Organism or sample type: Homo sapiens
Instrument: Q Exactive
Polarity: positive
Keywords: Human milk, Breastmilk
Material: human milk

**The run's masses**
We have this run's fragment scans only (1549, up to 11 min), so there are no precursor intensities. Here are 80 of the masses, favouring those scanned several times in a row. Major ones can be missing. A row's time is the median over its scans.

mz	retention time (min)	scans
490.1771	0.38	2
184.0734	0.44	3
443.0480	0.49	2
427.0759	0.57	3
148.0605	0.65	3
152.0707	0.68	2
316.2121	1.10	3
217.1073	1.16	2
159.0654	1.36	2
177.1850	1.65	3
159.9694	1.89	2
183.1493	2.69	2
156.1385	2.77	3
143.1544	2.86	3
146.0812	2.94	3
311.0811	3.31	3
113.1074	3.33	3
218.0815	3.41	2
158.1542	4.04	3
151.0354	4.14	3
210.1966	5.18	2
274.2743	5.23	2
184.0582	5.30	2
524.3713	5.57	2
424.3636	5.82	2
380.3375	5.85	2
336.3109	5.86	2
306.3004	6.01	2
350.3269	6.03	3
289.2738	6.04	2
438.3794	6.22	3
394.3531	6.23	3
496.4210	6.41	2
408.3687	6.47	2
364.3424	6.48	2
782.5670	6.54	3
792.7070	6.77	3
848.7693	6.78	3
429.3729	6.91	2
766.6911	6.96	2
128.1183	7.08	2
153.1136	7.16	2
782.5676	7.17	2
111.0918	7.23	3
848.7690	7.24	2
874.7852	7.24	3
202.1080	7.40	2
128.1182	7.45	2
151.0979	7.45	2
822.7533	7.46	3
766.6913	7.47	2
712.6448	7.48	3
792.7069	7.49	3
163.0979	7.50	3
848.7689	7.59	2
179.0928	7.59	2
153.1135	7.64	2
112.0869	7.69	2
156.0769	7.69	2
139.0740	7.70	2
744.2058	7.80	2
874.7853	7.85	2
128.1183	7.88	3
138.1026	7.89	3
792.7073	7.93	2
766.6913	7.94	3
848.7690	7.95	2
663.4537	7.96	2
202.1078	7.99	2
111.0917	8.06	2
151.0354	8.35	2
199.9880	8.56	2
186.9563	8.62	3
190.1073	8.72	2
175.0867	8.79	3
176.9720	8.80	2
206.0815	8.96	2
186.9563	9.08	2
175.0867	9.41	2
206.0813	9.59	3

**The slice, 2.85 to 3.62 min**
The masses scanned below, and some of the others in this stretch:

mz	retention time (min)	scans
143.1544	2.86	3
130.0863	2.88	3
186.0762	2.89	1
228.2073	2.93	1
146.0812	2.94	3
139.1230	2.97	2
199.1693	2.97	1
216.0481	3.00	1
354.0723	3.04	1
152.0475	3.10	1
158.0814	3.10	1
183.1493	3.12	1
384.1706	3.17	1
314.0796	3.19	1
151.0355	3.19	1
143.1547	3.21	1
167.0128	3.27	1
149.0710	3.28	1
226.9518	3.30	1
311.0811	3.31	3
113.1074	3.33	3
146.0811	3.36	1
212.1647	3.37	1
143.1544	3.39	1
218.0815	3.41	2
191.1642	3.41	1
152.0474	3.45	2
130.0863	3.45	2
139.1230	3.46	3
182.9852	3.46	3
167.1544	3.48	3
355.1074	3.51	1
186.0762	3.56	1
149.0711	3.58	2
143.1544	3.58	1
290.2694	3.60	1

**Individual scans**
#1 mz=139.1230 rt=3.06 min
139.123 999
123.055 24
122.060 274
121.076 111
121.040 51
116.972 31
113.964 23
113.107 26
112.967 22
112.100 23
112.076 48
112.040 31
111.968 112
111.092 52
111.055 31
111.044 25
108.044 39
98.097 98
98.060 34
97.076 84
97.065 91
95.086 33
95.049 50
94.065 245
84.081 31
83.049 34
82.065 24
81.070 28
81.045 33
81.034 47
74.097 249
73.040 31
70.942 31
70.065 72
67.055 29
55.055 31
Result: Best ion formula, uncertain: C8H15N2+.

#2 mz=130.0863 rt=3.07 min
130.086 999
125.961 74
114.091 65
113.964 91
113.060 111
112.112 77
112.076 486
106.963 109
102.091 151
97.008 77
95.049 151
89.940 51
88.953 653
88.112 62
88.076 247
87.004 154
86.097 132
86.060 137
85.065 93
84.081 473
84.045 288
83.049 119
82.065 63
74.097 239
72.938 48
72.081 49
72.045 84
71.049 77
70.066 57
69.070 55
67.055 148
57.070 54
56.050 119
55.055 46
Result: Ion C6H12NO2+, likely [M+H]+ of C6H11NO2; structure open.
Assigned peaks: 55.055 C4H7+ loss of C2H5NO2; 56.050 C3H6N+ loss of C3H6O2; 57.070 C4H9+ loss of C2H3NO2; 67.055 C5H7+ loss of CH5NO2; 69.070 C5H9+ loss of CH3NO2; 70.066 C4H8N+ loss of C2H4O2; 71.049 C4H7O+ loss of C2H5NO; 72.045 C3H6NO+ loss of C3H6O; 72.081 C4H10N+ loss of C2H2O2; 74.097 C4H12N+ loss of C2O2; 82.065 C5H8N+ loss of CH4O2; 83.049 C5H7O+ loss of CH5NO; 84.045 C4H6NO+ loss of C2H6O; 84.081 C5H10N+ loss of CH2O2; 85.065 C5H9O+ loss of CH3NO; 86.060 C4H8NO+ loss of C2H4O; 86.097 C5H12N+ loss of CO2; 88.076 C4H10NO+ loss of C2H2O; 95.049 C6H7O+ loss of H2O + NH3; 102.091 C5H12NO+ loss of CO; 112.076 C6H10NO+ loss of H2O; 113.060 C6H9O2+ loss of NH3; 130.086 C6H12NO2+ precursor

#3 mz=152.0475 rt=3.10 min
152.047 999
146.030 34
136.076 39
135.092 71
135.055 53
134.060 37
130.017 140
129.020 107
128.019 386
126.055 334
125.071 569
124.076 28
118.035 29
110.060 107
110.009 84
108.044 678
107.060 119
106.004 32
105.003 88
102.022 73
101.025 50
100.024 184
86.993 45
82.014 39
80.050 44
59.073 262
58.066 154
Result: Fragments with one fitting formula: 108.044 C6H6NO+, 80.050 C5H6N+, 58.066 C3H8N+.

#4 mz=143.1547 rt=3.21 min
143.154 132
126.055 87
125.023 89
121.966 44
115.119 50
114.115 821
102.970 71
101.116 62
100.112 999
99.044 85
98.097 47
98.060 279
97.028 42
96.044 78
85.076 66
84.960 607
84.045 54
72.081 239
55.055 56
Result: Ion C8H19N2+, likely [M+H]+ of C8H18N2; structure open.
Assigned peaks: 55.055 C4H7+ loss of C4H12N2; 72.081 C4H10N+ loss of C4H9N; 85.076 C4H9N2+ loss of C4H10; 98.097 C6H12N+ loss of C2H7N; 100.112 C6H14N+ loss of C2H5N; 143.154 C8H19N2+ precursor

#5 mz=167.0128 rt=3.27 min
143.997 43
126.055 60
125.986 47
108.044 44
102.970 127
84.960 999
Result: Probably not a sample metabolite as such: calcium adduct ion, CaC5H7N2O2+.

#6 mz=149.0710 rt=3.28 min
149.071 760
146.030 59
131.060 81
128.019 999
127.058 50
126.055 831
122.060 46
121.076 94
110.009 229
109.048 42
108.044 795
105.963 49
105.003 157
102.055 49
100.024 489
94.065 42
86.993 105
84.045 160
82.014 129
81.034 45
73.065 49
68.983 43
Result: The ion is C8H9N2O+. This scan alone may not settle the call. Some main peaks are unassigned, so the spectrum may be mixed.

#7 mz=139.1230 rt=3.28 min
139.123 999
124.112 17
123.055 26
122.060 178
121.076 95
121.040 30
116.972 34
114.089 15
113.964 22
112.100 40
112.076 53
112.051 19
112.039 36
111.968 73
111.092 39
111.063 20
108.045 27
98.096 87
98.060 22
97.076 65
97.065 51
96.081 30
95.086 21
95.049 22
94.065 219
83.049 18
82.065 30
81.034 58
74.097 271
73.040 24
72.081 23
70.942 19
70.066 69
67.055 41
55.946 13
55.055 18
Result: Best ion formula, uncertain: C8H15N2+.
Assigned peaks: 55.055 C4H7+ loss of C4H8N2; 67.055 C5H7+ loss of C3H8N2; 70.066 C4H8N+ loss of C4H7N; 72.081 C4H10N+ loss of C4H5N; 74.097 C4H12N+ loss of C4H3N; 82.065 C5H8N+ loss of C3H7N; 94.065 C6H8N+ loss of C2H7N; 95.086 C7H11+ loss of CH4N2; 96.081 C6H10N+ loss of C2H5N; 97.076 C5H9N2+ loss of C3H6; 98.096 C6H12N+ loss of C2H3N; 111.092 C6H11N2+ loss of C2H4; 139.123 C8H15N2+ precursor

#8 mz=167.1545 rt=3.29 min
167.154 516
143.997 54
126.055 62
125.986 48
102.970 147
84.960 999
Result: Best ion formula, uncertain: C10H19N2+. This spectrum alone may not be enough to confirm it. Some main peaks are unassigned, so the spectrum may be mixed.

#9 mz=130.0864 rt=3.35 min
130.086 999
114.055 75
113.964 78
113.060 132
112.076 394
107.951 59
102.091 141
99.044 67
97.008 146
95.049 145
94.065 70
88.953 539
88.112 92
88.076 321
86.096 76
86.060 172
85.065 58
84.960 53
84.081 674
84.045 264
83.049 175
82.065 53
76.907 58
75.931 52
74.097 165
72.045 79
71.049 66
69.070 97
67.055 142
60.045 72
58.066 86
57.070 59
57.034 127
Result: Ion C6H12NO2+, likely [M+H]+ of C6H11NO2; structure open.
Assigned peaks: 57.034 C3H5O+ loss of C3H7NO; 57.070 C4H9+ loss of C2H3NO2; 58.066 C3H8N+ loss of C3H4O2; 60.045 C2H6NO+ loss of C4H6O; 67.055 C5H7+ loss of CH5NO2; 69.070 C5H9+ loss of CH3NO2; 71.049 C4H7O+ loss of C2H5NO; 72.045 C3H6NO+ loss of C3H6O; 74.097 C4H12N+ loss of C2O2; 82.065 C5H8N+ loss of CH4O2; 83.049 C5H7O+ loss of CH5NO; 84.045 C4H6NO+ loss of C2H6O; 84.081 C5H10N+ loss of CH2O2; 85.065 C5H9O+ loss of CH3NO; 86.060 C4H8NO+ loss of C2H4O; 86.096 C5H12N+ loss of CO2; 88.076 C4H10NO+ loss of C2H2O; 94.065 C6H8N+ loss of 2 H2O; 95.049 C6H7O+ loss of H2O + NH3; 99.044 C5H7O2+ loss of CH5N; 102.091 C5H12NO+ loss of CO; 112.076 C6H10NO+ loss of H2O; 113.060 C6H9O2+ loss of NH3; 114.055 C5H8NO2+ loss of CH4; 130.086 C6H12NO2+ precursor

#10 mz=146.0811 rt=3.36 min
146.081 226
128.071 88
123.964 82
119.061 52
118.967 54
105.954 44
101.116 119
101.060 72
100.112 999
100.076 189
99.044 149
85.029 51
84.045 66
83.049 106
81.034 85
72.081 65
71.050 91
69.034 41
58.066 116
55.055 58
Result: The ion is C6H12NO3+. Some main peaks are unassigned, so the spectrum may be mixed.

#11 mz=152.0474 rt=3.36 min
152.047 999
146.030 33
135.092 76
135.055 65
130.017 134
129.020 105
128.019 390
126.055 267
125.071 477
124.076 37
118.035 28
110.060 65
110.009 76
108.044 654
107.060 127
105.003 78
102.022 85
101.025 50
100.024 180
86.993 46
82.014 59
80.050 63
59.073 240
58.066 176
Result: Best ion formula, uncertain: C6H11KNO+. This ion alone may not settle the call. Some main peaks are unassigned, so the spectrum may be mixed.

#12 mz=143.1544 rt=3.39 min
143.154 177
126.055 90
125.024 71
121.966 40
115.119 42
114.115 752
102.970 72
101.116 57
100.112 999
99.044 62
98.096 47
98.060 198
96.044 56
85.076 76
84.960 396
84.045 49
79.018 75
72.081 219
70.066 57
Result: Ion C8H19N2+, likely [M+H]+ of C8H18N2; structure open.
Assigned peaks: 70.066 C4H8N+ loss of C4H11N; 72.081 C4H10N+ loss of C4H9N; 85.076 C4H9N2+ loss of C4H10; 98.096 C6H12N+ loss of C2H7N; 100.112 C6H14N+ loss of C2H5N; 143.154 C8H19N2+ precursor

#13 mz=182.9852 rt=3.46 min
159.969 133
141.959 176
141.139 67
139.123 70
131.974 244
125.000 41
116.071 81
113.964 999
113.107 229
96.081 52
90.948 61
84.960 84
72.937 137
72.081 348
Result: Likely inorganic or metal-containing ion.

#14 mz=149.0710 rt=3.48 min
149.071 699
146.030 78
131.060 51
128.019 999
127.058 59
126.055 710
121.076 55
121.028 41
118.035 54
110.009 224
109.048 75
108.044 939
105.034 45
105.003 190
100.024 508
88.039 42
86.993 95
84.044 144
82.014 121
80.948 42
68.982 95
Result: The ion is C8H9N2O+. This scan alone may not settle the call. Some main peaks are unassigned, so the spectrum may be mixed.

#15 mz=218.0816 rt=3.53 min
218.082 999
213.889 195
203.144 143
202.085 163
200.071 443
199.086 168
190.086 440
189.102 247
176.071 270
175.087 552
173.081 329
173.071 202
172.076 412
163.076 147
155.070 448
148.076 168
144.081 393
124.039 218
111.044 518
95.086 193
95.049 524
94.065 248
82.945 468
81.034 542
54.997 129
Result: Best ion formula, uncertain: C12H12NO3+.
Assigned peaks: 81.034 C5H5O+; 94.065 C6H8N+; 95.049 C6H7O+; 111.044 C6H7O2+; 124.039 C6H6NO2+ loss of C6H6O; 144.081 C10H10N+ loss of C2H2O3; 148.076 C9H10NO+ loss of C3H2O2; 163.076 C10H11O2+ loss of C2HNO; 172.076 C11H10NO+ loss of CH2O2; 176.071 C10H10NO2+ loss of C2H2O; 190.086 C11H12NO2+ loss of CO; 200.071 C12H10NO2+ loss of H2O; 218.082 C12H12NO3+ precursor

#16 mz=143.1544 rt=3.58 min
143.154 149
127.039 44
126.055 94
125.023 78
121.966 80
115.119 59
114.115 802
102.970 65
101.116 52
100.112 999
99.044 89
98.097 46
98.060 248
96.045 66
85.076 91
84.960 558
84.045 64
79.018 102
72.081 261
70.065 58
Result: Ion C8H19N2+, likely [M+H]+ of C8H18N2; structure open.
Assigned peaks: 70.065 C4H8N+ loss of C4H11N; 72.081 C4H10N+ loss of C4H9N; 85.076 C4H9N2+ loss of C4H10; 98.097 C6H12N+ loss of C2H7N; 100.112 C6H14N+ loss of C2H5N; 143.154 C8H19N2+ precursor

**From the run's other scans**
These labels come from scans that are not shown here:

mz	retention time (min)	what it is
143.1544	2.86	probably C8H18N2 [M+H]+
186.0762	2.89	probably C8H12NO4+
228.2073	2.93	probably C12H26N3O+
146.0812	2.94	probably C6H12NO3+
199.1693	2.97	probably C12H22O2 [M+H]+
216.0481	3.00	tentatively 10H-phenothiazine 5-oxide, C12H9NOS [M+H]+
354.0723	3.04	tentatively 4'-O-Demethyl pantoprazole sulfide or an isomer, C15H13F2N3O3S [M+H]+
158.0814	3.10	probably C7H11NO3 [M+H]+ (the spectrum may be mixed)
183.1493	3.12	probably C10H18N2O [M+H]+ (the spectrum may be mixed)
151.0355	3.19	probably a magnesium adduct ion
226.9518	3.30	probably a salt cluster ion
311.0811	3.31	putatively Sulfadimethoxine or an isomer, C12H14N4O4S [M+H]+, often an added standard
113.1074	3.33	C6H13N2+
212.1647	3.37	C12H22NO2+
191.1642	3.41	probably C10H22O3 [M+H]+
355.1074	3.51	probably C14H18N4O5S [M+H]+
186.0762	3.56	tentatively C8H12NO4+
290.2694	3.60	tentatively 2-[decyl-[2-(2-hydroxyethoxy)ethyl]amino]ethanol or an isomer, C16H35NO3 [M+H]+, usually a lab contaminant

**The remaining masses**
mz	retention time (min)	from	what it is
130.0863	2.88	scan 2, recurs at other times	probably C6H11NO2 [M+H]+ (perhaps background, or a peak's tail)
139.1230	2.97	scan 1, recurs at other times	tentatively C8H15N2+ (perhaps background, or a peak's tail)
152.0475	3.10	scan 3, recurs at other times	unlabelled (perhaps background, or a peak's tail)
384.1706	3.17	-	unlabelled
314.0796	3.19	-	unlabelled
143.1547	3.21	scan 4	probably C8H18N2 [M+H]+
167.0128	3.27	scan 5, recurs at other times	probably a calcium adduct ion (perhaps background, or a peak's tail)
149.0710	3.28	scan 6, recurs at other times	probably C8H9N2O+ (the spectrum may be mixed) (perhaps background, or a peak's tail)
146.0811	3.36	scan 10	probably C6H12NO3+ (the spectrum may be mixed)
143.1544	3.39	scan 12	probably C8H18N2 [M+H]+
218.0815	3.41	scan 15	tentatively C12H12NO3+
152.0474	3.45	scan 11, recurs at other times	tentatively C6H11KNO+ (the spectrum may be mixed) (perhaps background, or a peak's tail)
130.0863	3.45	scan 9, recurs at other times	probably C6H11NO2 [M+H]+ (perhaps background, or a peak's tail)
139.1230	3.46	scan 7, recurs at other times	tentatively C8H15N2+ (perhaps background, or a peak's tail)
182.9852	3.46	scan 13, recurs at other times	probably an inorganic or metal-containing ion (perhaps background, or a peak's tail)
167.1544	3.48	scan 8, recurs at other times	tentatively C10H19N2+ (the spectrum may be mixed) (perhaps background, or a peak's tail)
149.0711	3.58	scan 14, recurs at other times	probably C8H9N2O+ (the spectrum may be mixed) (perhaps background, or a peak's tail)
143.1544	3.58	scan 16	probably C8H18N2 [M+H]+